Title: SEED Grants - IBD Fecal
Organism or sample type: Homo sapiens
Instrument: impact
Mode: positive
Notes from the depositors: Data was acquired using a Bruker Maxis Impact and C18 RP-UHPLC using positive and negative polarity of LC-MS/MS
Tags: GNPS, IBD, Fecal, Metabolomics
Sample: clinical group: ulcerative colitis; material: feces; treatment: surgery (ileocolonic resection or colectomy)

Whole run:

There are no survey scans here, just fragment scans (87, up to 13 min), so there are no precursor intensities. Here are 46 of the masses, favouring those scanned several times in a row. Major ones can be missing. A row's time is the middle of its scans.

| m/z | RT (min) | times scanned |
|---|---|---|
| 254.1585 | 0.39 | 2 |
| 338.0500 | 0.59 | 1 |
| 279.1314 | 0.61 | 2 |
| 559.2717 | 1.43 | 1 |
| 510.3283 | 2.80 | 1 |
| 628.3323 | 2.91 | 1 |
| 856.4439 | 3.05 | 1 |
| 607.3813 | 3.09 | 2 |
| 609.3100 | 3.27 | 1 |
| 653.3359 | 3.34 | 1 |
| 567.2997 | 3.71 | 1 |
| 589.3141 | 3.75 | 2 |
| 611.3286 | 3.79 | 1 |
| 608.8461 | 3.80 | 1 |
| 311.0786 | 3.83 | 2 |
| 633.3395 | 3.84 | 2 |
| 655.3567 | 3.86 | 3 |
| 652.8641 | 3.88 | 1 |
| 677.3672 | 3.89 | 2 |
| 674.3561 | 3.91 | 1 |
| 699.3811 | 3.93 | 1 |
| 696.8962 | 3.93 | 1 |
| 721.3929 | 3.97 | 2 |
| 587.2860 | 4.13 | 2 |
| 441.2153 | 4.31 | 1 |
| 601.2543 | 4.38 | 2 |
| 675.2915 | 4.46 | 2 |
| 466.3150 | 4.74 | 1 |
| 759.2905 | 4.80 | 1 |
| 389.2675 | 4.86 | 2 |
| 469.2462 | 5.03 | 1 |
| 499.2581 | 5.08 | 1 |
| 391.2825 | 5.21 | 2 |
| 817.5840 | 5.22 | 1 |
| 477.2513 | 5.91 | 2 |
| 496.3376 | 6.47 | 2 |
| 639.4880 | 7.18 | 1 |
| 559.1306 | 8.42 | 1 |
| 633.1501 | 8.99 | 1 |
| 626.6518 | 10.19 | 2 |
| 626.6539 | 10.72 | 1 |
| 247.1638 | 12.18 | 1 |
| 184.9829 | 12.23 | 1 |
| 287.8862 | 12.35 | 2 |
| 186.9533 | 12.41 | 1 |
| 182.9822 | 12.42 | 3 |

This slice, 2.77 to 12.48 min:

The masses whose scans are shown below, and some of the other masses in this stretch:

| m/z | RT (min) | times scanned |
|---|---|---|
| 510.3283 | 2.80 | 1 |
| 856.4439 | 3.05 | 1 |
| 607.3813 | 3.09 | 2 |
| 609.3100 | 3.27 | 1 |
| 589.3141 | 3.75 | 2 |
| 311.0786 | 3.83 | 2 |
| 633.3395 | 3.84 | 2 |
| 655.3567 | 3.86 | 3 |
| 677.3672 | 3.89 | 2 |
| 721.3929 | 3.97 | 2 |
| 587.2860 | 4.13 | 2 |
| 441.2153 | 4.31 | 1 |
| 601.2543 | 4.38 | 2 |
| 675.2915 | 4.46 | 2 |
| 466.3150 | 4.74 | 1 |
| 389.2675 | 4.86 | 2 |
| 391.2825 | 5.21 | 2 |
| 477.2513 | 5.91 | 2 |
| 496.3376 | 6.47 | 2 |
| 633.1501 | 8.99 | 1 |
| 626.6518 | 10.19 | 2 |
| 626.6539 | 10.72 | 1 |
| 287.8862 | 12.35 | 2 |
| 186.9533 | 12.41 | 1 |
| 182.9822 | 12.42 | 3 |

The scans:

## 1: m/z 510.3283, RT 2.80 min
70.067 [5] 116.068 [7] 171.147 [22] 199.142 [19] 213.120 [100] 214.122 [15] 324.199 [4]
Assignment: Likely CC(C)C(N)C(=O)NC(C(=O)NC(C(=O)N1CCCC1C(=O)N1CCCC1C(=O)O)C(C)C)C(C)C or a close isomer (C25H43N5O6, [M+H]+). (p = 0.77).
Annotated peaks: 213.120 C5H17N4O5+

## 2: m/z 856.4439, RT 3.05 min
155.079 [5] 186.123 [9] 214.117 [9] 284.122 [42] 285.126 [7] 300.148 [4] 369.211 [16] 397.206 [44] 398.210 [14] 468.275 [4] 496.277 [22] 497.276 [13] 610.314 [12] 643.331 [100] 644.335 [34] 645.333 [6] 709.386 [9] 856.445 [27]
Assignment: Ion C37H62N9O14+, likely [M+H]+ of C37H61N9O14; structure open. (p = 0.85). Class: Carboxylic acids and derivatives.
Possible structures for C37H61N9O14 [M+H]+ (probability): CCC(C)C(NC(=O)C(CCC(=O)O)NC(=O)CNC(=O)C1CCCN1C(=O)C(NC(=O)C(N)CC(N)=O)C(C)C)C(=O)NC(C(=O)NC(CCC(=O)O)C(=O)O)C(C)C (in silico) 0.07; CC(C)CC(NC(=O)C(CCC(=O)O)NC(=O)CNC(=O)C1CCCN1C(=O)C(NC(=O)C(N)CC(N)=O)C(C)C)C(=O)NC(C(=O)NC(CCC(=O)O)C(=O)O)C(C)C (in silico) 0.04; none of these 0.89
Annotated peaks: 186.123 C8H16N3O2+; 856.445 C37H62N9O14+ (precursor)

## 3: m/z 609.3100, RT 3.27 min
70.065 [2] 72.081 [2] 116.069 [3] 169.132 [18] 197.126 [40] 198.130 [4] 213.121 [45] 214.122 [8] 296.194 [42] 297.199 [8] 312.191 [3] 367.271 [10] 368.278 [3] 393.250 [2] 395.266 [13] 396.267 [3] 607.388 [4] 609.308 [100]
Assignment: The ion is C26H50NaO14+. Another ion of the same compound would help confirm this.

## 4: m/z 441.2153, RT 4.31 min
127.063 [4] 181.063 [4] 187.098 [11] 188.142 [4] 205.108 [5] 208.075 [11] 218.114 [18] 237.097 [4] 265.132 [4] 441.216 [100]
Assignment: Tentative composition C28H29N2O3+. (p = 0.70).
Possible structures for C28H28N2O3 [M+H]+ (probability): O=C(O)C1(c2ccccc2)CCN(CCC2(c3ccccc3)C(=O)Nc3ccccc32)CC1 (in silico) 0.09; N#CC(CC[N+]1([O-])CCC(C(=O)O)(c2ccccc2)CC1)(c1ccccc1)c1ccccc1 0.04; N#Cc1ccc(-c2ccc(OCCCN3CCC(C(=O)O)(c4ccccc4)CC3)cc2)cc1 (in silico) 0.04; none of these 0.83
Annotated peaks: 181.063 C13H9O+; 188.142 C13H18N+; 208.075 C14H10NO+; 265.132 C17H17N2O+; 441.216 C28H29N2O3+ (precursor)

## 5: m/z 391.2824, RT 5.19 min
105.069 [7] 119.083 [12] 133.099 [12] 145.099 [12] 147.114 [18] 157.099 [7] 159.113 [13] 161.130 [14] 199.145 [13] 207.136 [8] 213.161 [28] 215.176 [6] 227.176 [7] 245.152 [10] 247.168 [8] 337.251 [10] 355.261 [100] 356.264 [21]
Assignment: The ion is C24H39O4+. A better scan would help confirm this. Much of the strong signal is not assigned to this ion.

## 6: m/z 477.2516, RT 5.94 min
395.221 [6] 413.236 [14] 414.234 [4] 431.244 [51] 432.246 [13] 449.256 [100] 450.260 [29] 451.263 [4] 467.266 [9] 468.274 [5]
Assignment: Precursor loses CO to 449.256, CH2O2 to 431.244, CH2O2 + H2O to 413.236. Candidate ion formulas, none certain: C32H33N2O2+, score 0.22. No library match.

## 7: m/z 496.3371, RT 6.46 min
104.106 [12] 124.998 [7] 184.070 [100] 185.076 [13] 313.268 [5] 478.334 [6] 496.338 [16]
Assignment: Tentative composition C24H51NO7P+. Another ion of the same compound would help confirm this.

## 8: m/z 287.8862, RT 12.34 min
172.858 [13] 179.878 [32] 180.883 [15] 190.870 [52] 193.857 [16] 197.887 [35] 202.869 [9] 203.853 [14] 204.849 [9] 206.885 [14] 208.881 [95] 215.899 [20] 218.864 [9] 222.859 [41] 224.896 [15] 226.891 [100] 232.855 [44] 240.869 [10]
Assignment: Likely inorganic or metal-containing ion. (p = 0.80)

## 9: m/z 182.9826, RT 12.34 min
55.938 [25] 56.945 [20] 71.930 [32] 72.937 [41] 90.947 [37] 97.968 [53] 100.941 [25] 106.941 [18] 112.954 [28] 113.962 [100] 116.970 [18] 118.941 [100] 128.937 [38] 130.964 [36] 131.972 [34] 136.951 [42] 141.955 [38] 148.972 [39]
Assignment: Likely inorganic or metal-containing ion. (p = 0.80)

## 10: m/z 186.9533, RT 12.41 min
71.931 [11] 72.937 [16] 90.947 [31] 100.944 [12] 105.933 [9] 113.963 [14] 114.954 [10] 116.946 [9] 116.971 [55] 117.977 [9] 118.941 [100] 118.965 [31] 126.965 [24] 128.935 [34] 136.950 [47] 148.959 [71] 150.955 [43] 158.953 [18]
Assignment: Likely inorganic or metal-containing ion. (p = 0.80)

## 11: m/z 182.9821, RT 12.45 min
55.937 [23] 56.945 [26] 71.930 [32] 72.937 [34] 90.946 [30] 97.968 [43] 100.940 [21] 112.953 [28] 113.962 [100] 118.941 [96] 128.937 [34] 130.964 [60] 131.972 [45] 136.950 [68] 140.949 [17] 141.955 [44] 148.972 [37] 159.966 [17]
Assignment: Likely inorganic or metal-containing ion. (p = 0.80)

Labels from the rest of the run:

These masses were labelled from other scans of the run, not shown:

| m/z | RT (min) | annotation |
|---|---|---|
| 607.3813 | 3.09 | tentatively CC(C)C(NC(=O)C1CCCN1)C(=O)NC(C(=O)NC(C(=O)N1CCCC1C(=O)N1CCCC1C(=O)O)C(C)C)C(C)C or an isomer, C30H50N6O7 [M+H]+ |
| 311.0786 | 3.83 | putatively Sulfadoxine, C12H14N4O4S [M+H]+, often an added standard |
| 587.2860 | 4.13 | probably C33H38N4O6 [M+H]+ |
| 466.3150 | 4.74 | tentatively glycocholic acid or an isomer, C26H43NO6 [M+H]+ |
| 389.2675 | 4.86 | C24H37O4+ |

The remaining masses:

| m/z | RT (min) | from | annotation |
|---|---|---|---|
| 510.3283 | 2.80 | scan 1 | likely CC(C)C(N)C(=O)NC(C(=O)NC(C(=O)N1CCCC1C(=O)N1CCCC1C(=O)O)C(C)C)C(C)C or an isomer, C25H43N5O6 [M+H]+ |
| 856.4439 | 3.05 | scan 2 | probably C37H61N9O14 [M+H]+ |
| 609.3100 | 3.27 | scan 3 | probably C26H50NaO14+ |
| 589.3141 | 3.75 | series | probably an ethoxylated polymer, one of a series 44.026 Da apart in neutral mass |
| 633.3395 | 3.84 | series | probably an ethoxylated polymer, one of a series 44.026 Da apart in neutral mass |
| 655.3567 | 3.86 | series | probably an ethoxylated polymer, one of a series 44.026 Da apart in neutral mass |
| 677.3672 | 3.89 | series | probably an ethoxylated polymer, one of a series 44.026 Da apart in neutral mass |
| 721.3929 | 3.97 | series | probably an ethoxylated polymer, one of a series 44.026 Da apart in neutral mass |
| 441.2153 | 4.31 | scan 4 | tentatively C28H29N2O3+ |
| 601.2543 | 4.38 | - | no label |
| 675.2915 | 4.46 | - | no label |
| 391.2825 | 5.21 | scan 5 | probably C24H39O4+ (the spectrum may be mixed) |
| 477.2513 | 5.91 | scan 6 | no label |
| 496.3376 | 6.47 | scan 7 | tentatively C24H51NO7P+ |
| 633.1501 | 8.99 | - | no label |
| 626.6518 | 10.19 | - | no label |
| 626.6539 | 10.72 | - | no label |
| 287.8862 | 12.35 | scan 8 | probably an inorganic or metal-containing ion |
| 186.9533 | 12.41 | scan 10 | probably an inorganic or metal-containing ion |
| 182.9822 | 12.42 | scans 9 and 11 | probably an inorganic or metal-containing ion |